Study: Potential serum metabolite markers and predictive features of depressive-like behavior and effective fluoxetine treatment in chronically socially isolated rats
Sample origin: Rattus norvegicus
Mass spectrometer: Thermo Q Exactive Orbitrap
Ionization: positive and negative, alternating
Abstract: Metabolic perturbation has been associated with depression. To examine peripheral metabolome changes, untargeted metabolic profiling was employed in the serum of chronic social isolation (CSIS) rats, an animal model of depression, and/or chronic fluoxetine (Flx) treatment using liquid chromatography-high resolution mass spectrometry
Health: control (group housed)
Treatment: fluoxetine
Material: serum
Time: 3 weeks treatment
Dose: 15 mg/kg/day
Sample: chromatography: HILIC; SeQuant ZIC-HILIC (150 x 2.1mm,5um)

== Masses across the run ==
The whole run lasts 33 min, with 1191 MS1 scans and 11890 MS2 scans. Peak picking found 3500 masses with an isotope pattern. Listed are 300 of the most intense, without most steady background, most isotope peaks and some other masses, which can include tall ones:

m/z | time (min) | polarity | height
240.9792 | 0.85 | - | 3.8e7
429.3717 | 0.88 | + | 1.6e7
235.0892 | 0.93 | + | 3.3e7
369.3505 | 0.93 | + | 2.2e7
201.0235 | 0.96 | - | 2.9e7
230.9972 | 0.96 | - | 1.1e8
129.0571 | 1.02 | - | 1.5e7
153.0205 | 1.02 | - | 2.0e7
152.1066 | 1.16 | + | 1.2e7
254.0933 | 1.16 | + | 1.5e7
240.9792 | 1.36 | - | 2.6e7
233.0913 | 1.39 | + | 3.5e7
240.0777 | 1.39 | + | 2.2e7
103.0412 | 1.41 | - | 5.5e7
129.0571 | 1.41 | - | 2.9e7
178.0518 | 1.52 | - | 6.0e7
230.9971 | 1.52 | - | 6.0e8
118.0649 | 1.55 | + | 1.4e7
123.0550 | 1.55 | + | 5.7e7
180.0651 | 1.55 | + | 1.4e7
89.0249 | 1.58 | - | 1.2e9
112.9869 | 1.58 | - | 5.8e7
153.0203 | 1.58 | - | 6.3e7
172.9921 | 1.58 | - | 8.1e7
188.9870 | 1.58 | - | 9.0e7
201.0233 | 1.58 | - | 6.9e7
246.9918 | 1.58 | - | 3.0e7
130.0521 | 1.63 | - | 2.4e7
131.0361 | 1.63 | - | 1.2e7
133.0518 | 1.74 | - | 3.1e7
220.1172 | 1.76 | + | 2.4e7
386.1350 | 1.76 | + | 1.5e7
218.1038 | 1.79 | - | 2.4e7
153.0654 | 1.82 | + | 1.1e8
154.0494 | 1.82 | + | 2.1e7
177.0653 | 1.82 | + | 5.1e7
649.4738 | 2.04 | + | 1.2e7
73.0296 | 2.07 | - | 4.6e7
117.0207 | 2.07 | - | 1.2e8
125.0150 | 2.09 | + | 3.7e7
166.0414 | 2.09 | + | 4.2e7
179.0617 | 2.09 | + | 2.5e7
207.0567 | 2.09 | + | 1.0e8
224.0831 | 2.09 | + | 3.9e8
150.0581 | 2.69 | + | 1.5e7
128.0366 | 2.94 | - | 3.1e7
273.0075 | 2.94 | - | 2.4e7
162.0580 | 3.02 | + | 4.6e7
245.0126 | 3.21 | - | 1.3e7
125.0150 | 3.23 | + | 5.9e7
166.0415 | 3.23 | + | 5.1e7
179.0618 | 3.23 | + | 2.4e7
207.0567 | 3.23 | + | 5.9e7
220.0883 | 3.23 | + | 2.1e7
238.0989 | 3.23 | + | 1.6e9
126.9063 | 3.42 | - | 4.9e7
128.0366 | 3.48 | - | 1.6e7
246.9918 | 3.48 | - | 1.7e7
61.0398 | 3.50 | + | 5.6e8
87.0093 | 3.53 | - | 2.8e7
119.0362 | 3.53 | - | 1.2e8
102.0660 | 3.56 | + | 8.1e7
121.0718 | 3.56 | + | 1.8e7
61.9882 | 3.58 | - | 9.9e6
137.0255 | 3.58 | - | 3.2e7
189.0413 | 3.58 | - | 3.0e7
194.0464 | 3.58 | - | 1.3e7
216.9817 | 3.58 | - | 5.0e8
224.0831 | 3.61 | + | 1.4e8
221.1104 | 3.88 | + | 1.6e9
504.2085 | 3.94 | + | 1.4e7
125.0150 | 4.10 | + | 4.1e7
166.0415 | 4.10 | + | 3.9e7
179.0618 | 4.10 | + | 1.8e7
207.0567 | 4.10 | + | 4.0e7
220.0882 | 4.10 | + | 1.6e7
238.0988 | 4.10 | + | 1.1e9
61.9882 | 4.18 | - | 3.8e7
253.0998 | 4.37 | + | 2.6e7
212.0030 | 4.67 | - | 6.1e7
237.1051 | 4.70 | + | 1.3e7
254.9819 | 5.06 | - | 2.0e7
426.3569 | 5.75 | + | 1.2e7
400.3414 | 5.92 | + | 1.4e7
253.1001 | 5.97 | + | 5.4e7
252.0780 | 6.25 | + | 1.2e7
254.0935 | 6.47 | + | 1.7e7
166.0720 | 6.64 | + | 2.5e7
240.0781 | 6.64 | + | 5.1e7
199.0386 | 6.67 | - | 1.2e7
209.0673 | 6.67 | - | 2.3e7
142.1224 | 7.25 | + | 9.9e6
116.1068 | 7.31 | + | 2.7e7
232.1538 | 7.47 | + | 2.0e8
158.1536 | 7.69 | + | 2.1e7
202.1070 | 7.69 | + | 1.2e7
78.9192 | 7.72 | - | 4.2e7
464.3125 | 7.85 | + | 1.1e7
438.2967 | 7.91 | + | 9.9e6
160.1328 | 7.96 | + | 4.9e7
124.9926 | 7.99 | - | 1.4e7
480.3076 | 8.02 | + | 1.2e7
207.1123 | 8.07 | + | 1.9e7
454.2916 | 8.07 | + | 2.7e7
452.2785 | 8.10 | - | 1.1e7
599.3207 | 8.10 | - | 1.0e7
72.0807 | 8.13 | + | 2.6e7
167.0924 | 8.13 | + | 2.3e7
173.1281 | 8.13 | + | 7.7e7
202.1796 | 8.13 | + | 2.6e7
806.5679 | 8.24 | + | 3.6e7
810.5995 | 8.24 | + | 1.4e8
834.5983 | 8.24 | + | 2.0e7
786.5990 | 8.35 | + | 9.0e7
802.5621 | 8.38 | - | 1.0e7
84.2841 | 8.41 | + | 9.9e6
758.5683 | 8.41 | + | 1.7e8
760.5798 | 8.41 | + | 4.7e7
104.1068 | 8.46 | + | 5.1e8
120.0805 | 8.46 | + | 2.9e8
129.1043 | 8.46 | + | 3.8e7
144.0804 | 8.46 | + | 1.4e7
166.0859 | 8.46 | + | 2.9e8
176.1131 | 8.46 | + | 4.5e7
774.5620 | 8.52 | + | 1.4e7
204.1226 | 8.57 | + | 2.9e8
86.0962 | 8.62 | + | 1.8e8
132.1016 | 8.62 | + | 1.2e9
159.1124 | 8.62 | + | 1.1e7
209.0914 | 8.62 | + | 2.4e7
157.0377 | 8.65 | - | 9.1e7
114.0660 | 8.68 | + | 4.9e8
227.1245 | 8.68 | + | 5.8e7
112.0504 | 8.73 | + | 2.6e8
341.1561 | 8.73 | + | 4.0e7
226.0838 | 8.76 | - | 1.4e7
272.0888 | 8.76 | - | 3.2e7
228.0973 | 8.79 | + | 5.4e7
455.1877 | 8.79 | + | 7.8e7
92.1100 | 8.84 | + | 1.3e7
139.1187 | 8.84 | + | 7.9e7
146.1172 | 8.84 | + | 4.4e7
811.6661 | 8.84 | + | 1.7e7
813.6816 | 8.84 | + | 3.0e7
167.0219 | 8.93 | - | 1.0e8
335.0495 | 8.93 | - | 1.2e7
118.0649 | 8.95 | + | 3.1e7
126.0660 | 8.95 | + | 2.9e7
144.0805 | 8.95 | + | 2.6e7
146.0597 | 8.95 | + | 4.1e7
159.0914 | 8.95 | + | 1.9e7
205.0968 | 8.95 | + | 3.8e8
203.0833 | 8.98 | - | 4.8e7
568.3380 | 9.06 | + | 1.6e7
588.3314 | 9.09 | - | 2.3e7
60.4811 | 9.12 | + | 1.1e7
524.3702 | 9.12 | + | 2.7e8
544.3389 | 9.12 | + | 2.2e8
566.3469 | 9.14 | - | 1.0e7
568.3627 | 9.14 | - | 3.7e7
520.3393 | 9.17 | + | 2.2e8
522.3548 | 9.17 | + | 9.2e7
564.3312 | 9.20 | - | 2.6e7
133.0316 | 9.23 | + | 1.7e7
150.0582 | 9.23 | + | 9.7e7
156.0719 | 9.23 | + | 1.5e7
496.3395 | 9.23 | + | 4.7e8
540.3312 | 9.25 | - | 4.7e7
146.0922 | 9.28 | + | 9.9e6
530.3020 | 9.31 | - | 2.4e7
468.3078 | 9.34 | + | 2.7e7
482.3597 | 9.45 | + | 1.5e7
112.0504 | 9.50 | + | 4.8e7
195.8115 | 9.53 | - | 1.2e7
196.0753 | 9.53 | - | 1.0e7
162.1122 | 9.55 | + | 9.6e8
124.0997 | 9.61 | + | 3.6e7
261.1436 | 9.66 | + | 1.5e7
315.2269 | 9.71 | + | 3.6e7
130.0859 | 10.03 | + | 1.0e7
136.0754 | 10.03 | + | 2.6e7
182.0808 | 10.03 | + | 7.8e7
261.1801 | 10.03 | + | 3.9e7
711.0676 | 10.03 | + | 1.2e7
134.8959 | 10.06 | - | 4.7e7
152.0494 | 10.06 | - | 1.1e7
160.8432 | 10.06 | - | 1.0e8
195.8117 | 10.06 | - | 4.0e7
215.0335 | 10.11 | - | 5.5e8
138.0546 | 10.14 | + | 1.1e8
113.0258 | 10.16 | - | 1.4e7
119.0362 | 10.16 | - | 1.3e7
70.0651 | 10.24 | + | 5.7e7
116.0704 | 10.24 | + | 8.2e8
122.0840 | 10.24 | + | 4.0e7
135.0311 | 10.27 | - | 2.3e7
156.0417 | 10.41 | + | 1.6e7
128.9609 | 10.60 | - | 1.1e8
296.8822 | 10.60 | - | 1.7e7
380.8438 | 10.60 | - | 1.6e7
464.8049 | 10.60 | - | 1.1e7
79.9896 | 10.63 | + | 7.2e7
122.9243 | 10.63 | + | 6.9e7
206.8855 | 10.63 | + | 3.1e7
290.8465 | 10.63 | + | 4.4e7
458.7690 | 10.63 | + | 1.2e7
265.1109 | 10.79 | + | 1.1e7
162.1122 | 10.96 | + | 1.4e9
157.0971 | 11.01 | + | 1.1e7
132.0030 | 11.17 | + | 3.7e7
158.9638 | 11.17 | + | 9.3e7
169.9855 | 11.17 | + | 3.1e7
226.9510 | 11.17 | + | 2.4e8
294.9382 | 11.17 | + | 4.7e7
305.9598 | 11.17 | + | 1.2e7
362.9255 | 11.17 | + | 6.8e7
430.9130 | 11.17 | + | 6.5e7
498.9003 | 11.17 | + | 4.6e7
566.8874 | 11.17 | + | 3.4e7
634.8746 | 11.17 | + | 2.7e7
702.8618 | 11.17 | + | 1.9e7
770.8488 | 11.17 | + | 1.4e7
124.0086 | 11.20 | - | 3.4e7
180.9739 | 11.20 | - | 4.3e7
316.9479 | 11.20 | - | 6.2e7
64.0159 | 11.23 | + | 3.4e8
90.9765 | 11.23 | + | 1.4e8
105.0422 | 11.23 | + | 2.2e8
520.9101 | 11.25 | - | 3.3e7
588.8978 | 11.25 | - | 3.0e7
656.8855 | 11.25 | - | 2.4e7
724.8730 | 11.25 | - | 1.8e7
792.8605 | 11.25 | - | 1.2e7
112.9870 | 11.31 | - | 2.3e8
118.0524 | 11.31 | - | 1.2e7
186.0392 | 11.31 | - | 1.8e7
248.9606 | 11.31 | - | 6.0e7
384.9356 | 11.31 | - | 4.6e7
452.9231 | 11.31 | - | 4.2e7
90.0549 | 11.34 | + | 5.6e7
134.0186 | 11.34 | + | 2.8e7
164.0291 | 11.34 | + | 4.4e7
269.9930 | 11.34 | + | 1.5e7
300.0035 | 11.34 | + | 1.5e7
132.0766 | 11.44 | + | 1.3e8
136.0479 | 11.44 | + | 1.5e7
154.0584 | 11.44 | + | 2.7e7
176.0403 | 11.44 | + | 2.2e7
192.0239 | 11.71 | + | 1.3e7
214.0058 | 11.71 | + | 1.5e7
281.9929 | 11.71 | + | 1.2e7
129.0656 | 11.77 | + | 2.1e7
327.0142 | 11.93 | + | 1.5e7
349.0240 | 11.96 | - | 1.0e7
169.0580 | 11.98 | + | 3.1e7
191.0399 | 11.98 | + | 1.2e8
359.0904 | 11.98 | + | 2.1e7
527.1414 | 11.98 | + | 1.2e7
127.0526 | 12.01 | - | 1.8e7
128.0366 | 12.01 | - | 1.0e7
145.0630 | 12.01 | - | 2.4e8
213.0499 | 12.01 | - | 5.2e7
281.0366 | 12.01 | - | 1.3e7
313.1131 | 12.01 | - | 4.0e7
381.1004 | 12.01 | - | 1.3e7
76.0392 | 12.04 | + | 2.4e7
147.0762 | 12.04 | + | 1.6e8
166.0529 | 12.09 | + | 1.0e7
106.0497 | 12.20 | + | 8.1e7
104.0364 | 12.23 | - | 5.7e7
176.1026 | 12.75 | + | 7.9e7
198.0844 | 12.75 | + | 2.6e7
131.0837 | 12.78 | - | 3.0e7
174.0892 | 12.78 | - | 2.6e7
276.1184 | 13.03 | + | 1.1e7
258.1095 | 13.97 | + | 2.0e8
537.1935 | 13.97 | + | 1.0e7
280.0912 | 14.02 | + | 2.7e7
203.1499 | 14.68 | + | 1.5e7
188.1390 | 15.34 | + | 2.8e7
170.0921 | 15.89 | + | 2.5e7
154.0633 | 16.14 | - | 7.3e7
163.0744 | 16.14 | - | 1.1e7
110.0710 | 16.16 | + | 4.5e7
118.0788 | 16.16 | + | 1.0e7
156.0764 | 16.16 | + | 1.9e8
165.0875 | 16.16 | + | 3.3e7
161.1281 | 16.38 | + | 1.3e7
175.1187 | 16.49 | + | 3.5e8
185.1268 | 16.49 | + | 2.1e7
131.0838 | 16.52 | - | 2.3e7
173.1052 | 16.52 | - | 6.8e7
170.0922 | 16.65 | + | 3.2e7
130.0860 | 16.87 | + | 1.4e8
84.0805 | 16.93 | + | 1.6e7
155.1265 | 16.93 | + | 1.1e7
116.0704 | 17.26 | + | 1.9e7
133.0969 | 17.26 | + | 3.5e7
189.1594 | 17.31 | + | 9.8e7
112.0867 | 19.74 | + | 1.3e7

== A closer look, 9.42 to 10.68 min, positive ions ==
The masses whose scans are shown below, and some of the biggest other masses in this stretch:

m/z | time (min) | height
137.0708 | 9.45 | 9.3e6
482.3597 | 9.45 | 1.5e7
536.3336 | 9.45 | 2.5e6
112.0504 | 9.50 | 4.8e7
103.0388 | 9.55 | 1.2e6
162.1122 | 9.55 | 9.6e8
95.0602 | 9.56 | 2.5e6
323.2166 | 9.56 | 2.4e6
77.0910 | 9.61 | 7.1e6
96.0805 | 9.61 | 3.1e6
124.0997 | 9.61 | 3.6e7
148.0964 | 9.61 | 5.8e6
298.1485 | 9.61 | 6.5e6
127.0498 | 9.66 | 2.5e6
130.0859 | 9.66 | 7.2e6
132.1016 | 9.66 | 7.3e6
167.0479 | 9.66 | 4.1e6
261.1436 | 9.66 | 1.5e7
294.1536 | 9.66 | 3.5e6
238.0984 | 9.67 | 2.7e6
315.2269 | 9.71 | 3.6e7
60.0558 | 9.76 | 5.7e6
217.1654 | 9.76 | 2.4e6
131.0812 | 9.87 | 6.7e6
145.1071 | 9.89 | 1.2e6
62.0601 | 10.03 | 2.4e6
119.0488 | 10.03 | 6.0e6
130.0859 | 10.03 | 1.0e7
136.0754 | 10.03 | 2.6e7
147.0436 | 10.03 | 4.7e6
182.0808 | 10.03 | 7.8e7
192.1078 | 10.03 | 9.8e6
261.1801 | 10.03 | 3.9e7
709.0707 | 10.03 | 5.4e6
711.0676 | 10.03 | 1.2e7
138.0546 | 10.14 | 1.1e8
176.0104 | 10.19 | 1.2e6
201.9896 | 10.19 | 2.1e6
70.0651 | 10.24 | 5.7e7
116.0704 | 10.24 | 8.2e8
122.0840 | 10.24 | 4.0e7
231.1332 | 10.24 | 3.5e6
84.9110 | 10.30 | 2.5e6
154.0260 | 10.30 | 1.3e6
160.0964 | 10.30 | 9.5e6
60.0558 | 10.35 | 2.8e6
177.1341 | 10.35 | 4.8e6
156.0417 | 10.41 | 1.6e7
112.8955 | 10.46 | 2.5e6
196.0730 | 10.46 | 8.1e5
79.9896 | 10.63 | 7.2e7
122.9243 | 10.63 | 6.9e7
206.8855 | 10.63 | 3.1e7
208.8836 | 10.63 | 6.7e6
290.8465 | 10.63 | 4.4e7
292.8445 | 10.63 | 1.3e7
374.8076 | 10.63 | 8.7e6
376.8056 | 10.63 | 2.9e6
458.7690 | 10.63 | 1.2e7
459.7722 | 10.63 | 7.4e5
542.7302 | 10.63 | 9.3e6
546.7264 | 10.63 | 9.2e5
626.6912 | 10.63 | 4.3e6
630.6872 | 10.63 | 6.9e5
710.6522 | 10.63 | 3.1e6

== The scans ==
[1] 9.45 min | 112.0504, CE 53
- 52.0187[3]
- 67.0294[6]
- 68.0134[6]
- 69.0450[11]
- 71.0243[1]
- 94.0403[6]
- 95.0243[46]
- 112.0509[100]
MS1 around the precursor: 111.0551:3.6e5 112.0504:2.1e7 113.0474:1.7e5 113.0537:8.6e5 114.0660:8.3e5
Putatively Cytosine (C4H5N3O, [M+H]+): Nc1ccnc(=O)[nH]1 Isomers are not excluded.
Peak formulas, by exact mass: m/z 52.0187 C3H2N+; m/z 67.0294 C3H3N2+; m/z 68.0134 C3H2NO+; m/z 69.0450 C3H5N2+; m/z 71.0243 C2H3N2O+; m/z 94.0403 C4H4N3+; m/z 95.0243 C4H3N2O+; m/z 112.0509 C4H6N3O+ precursor

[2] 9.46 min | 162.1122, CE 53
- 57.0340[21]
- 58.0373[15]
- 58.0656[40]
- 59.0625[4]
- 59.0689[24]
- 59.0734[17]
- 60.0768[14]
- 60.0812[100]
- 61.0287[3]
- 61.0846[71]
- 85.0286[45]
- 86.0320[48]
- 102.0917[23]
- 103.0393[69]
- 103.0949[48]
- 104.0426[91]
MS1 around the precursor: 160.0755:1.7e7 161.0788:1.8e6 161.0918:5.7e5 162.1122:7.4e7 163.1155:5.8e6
The ion is C7H16NO3+. (p = 1.00). Class: Organonitrogen compounds.
Peak formulas, by exact mass: m/z 57.0340 C3H5O+; m/z 58.0656 C3H8N+; m/z 60.0812 C3H10N+; m/z 85.0286 C4H5O2+; m/z 102.0917 C5H12NO+; m/z 103.0393 C4H7O3+

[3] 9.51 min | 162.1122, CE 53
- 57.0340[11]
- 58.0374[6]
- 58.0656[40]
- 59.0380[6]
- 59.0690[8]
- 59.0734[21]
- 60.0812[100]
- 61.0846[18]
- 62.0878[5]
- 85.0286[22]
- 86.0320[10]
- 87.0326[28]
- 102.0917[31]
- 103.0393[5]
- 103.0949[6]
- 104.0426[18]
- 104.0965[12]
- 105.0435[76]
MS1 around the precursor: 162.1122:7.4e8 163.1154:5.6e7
The ion is C7H16NO3+. (p = 1.00).
Peak formulas, by exact mass: m/z 57.0340 C3H5O+; m/z 58.0656 C3H8N+; m/z 60.0812 C3H10N+; m/z 85.0286 C4H5O2+; m/z 102.0917 C5H12NO+; m/z 103.0393 C4H7O3+

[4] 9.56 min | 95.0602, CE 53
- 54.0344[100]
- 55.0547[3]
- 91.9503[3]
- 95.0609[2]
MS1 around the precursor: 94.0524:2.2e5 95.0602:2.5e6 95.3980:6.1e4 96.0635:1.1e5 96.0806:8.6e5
The ion is C5H7N2+. (p = 1.00).
Peak formulas, by exact mass: m/z 54.0344 C3H4N+; m/z 95.0609 C5H7N2+ precursor

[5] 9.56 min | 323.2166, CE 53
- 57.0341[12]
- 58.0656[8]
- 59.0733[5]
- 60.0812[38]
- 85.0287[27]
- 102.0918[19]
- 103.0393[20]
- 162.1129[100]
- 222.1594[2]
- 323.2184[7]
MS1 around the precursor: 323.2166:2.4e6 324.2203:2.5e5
Tentative composition C14H31N2O6+. (p = 0.87).
Peak formulas, by exact mass: m/z 57.0341 C3H5O+; m/z 58.0656 C3H8N+; m/z 60.0812 C3H10N+; m/z 85.0287 C4H5O2+; m/z 102.0918 C5H12NO+; m/z 103.0393 C4H7O3+; m/z 162.1129 C7H16NO3+; m/z 323.2184 C14H31N2O6+ precursor

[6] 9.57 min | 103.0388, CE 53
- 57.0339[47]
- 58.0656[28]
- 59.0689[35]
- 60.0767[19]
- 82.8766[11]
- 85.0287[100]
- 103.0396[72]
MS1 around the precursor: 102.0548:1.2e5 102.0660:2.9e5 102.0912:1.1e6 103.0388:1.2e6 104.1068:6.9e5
Comes out with scan 2, whose fragments include this mass, so it may be a piece broken off in the ion source. Without that clue: Likely formula C4H6O3 ([M+H]+, ion C4H7O3+). A better scan would help confirm this. (p = 0.74).
Peak formulas, by exact mass: m/z 57.0339 C3H5O+; m/z 85.0287 C4H5O2+; m/z 103.0396 C4H7O3+ precursor
Candidates for C4H6O3 [M+H]+, with the chance of each: 4-hydroxy-4-methyloxetan-2-one, CC1(O)CC(=O)O1: 0.11; 3-hydroxybut-3-enoic Acid, C=C(O)CC(=O)O: 0.06; none of these: 0.83

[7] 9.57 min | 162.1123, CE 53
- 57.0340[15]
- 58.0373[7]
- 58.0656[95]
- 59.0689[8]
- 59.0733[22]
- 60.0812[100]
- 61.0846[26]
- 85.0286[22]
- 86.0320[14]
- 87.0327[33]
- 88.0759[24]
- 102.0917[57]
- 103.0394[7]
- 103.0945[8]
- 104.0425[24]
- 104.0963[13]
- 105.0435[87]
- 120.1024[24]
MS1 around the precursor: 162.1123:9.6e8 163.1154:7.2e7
The ion is C7H16NO3+. (p = 1.00).
Peak formulas, by exact mass: m/z 57.0340 C3H5O+; m/z 58.0656 C3H8N+; m/z 60.0812 C3H10N+; m/z 85.0286 C4H5O2+; m/z 88.0759 C4H10NO+; m/z 102.0917 C5H12NO+; m/z 103.0394 C4H7O3+; m/z 120.1024 C5H14NO2+

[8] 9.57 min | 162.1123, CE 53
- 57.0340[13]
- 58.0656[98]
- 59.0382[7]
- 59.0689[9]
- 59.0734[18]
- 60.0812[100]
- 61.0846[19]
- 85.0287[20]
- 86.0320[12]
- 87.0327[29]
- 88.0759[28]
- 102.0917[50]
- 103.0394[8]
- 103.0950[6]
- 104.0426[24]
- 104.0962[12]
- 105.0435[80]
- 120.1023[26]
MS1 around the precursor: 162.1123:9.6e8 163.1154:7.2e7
The ion is C7H16NO3+. (p = 1.00).
Peak formulas, by exact mass: m/z 57.0340 C3H5O+; m/z 58.0656 C3H8N+; m/z 60.0812 C3H10N+; m/z 85.0287 C4H5O2+; m/z 88.0759 C4H10NO+; m/z 102.0917 C5H12NO+; m/z 103.0394 C4H7O3+; m/z 120.1023 C5H14NO2+

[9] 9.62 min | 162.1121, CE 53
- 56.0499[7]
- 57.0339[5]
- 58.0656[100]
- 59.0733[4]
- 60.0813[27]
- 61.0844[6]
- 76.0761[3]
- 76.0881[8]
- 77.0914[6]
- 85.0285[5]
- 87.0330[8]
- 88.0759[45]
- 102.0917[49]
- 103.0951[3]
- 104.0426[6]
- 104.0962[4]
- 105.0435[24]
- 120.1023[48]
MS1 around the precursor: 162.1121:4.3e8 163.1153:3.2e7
The ion is C7H16NO3+. (p = 0.97).
Peak formulas, by exact mass: m/z 56.0499 C3H6N+; m/z 57.0339 C3H5O+; m/z 58.0656 C3H8N+; m/z 60.0813 C3H10N+; m/z 85.0285 C4H5O2+; m/z 88.0759 C4H10NO+; m/z 102.0917 C5H12NO+; m/z 120.1023 C5H14NO2+
Candidates for C7H16NO3 [M]+, with the chance of each: acetyl-bis(2-hydroxyethyl)-methylazanium, CC(=O)[N+](C)(CCO)CCO: 0.28; none of these: 0.72

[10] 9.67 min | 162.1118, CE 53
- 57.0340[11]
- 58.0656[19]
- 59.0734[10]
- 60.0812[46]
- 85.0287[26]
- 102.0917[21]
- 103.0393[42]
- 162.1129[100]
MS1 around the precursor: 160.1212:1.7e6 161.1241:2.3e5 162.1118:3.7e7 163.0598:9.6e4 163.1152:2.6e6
The ion is C7H16NO3+. (p = 1.00). Class: Organonitrogen compounds.
Peak formulas, by exact mass: m/z 57.0340 C3H5O+; m/z 58.0656 C3H8N+; m/z 60.0812 C3H10N+; m/z 85.0287 C4H5O2+; m/z 102.0917 C5H12NO+; m/z 103.0393 C4H7O3+; m/z 162.1129 C7H16NO3+ precursor

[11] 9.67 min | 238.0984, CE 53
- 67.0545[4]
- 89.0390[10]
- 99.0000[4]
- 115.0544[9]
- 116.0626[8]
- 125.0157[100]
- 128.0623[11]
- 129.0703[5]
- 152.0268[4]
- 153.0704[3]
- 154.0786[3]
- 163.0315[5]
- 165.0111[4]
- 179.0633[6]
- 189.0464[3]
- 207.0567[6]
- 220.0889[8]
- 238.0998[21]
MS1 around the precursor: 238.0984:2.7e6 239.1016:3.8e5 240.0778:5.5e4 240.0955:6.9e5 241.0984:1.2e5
[M+H]+, C13H16ClNO, CNC1(c2ccccc2Cl)CCCCC1=O, Ketamine [level 2].
Peak formulas, by exact mass: m/z 67.0545 C5H7+; m/z 89.0390 C7H5+; m/z 99.0000 C5H4Cl+; m/z 115.0544 C9H7+; m/z 125.0157 C7H6Cl+ chlorobenzyl; m/z 128.0623 C10H8+•; m/z 129.0703 C10H9+; m/z 152.0268 C8H7ClN+; m/z 163.0315 C10H8Cl+; m/z 165.0111 C9H6ClO+; m/z 238.0998 C13H17ClNO+ precursor

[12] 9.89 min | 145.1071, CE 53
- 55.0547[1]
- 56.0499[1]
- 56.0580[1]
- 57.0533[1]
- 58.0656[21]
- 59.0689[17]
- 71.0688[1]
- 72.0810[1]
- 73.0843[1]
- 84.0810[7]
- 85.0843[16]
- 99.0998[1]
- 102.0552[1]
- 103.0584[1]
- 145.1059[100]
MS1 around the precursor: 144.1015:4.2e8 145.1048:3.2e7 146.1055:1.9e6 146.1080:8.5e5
No annotation.

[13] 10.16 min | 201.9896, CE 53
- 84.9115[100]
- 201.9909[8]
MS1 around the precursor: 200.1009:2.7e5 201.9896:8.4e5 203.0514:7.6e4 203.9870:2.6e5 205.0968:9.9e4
Likely inorganic or metal-containing ion. (p = 0.65)

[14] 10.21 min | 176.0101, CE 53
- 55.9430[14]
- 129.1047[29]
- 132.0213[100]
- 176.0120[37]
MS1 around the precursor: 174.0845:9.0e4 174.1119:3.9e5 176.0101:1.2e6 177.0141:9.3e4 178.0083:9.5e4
Tentative composition C7H7KNO2+. This ion alone may not settle the call. (p = 0.75).
Peak formulas, by exact mass: m/z 132.0213 C6H7KN+; m/z 176.0120 C7H7KNO2+ precursor

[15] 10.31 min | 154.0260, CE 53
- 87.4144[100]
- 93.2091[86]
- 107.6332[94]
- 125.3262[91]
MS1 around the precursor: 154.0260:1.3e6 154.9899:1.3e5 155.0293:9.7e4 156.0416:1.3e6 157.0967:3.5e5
The ion is C5H9KNO2+. This ion alone may not settle the call. Some main peaks are unassigned, so the spectrum may be mixed.

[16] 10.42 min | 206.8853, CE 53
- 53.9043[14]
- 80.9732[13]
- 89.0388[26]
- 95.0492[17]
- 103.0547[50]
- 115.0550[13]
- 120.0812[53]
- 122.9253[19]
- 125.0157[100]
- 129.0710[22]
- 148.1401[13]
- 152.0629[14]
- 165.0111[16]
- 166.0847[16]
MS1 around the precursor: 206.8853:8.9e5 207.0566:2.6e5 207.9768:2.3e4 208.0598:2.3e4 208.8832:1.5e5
Unknown.

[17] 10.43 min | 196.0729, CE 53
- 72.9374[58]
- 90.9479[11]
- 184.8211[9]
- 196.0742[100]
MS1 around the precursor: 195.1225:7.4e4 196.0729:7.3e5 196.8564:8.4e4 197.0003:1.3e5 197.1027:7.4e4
The ion is C8H15KNO2+. This ion alone may not settle the call.

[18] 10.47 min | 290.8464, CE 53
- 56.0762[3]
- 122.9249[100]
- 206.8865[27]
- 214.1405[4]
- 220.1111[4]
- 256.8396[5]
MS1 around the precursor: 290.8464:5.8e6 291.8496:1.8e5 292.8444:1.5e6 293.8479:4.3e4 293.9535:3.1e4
Likely inorganic or metal-containing ion. (p = 0.65)

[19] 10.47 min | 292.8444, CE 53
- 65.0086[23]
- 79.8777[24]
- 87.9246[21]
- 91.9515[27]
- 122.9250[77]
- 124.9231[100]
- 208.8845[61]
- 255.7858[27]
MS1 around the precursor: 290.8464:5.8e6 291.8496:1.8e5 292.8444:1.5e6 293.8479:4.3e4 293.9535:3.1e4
Likely inorganic or metal-containing ion. (p = 0.80)

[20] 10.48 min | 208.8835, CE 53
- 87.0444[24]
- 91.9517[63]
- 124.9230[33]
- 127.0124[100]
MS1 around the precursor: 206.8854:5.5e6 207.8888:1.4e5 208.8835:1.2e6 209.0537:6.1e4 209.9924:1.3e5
Likely inorganic or metal-containing ion. A better scan would help confirm this. (p = 0.78)

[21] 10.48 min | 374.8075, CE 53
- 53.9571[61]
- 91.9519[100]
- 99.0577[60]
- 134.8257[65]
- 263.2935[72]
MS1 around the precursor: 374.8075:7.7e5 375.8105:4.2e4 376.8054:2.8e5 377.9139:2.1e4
Likely inorganic or metal-containing ion. (p = 0.65)

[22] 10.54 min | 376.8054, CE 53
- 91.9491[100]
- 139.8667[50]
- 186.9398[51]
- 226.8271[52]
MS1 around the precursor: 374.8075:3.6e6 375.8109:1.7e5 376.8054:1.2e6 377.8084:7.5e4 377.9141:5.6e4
Likely inorganic or metal-containing ion. (p = 0.65)

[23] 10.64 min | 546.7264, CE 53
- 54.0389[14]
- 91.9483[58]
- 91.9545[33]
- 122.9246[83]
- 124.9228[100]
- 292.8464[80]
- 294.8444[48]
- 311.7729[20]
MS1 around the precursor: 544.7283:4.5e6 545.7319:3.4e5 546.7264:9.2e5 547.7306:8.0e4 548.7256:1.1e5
Likely inorganic or metal-containing ion. (p = 0.80)

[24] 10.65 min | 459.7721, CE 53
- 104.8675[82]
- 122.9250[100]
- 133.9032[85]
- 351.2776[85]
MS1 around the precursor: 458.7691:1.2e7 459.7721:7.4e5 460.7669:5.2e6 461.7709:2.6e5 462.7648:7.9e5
Likely inorganic or metal-containing ion. (p = 0.65)

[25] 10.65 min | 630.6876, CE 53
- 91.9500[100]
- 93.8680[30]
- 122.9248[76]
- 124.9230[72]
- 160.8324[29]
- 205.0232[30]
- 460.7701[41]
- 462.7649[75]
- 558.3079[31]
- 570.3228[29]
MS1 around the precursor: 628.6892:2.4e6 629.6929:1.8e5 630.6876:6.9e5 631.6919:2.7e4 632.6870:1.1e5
Likely inorganic or metal-containing ion. (p = 0.65)

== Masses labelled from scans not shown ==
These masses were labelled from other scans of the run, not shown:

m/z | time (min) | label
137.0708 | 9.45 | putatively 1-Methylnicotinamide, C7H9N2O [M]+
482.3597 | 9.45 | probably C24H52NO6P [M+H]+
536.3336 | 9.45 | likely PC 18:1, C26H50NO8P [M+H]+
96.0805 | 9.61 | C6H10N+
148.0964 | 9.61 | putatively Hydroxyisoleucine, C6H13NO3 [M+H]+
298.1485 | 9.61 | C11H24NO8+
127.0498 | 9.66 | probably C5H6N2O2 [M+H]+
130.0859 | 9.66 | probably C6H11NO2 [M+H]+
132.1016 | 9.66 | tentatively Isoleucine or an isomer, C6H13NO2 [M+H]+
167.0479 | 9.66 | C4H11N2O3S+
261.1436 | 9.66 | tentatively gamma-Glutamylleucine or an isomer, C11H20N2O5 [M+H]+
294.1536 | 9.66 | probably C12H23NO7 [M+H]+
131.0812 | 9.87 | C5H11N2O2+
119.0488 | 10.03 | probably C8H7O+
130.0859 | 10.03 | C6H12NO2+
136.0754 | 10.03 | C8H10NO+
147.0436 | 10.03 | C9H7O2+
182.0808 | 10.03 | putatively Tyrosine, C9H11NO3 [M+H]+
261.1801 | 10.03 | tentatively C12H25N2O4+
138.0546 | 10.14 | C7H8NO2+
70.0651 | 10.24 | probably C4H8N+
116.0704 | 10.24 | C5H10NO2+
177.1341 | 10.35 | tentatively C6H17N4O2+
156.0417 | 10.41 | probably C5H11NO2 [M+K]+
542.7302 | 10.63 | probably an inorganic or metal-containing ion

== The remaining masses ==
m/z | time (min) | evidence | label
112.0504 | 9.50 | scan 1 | putatively Cytosine, C4H5N3O [M+H]+
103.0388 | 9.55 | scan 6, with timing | C4H7O3+, probably an in-source fragment of the molecule that gives 162.1122 (C7H16NO3+)
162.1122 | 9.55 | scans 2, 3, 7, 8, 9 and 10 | C7H16NO3+
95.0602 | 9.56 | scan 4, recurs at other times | C5H7N2+ (perhaps background, or a peak's tail)
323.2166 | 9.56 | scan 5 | tentatively C14H31N2O6+
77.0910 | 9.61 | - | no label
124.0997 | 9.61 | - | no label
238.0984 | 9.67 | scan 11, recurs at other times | putatively Ketamine, C13H16ClNO [M+H]+ (perhaps background, or a peak's tail)
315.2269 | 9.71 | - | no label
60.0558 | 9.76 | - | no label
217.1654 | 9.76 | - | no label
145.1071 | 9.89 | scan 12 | no label
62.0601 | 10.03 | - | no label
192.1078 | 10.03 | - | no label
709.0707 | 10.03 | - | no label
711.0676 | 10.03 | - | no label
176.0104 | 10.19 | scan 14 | tentatively C7H7KNO2+
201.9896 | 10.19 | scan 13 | probably an inorganic or metal-containing ion
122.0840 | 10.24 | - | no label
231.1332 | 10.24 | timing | probably [2M+H]+ of the molecule that gives 116.0704 (C5H9NO2)
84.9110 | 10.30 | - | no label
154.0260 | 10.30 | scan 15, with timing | probably [M+K]+ of the molecule that gives 116.0704 (C5H9NO2)
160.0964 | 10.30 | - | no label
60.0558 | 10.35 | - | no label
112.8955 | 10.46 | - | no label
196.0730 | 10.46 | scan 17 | probably C8H15KNO2+
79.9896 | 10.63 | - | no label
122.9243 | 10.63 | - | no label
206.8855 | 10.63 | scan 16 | no label
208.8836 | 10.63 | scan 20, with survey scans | probably an isotope peak of 206.8855
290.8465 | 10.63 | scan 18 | probably an inorganic or metal-containing ion
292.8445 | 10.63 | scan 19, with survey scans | probably an isotope peak of 290.8465
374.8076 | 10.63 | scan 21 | probably an inorganic or metal-containing ion
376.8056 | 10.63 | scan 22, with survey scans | probably an isotope peak of 374.8076
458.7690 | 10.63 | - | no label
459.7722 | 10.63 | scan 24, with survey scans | probably an isotope peak of 458.7690
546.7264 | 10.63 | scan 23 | probably an inorganic or metal-containing ion
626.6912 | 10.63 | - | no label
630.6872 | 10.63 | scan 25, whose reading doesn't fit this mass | no label
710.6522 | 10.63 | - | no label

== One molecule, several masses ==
- At 10.24 min, 3 masses probably come from one molecule, C5H9NO2: 116.0704 [M+H]+, 154.0260 [M+K]+ and 231.1332 [2M+H]+.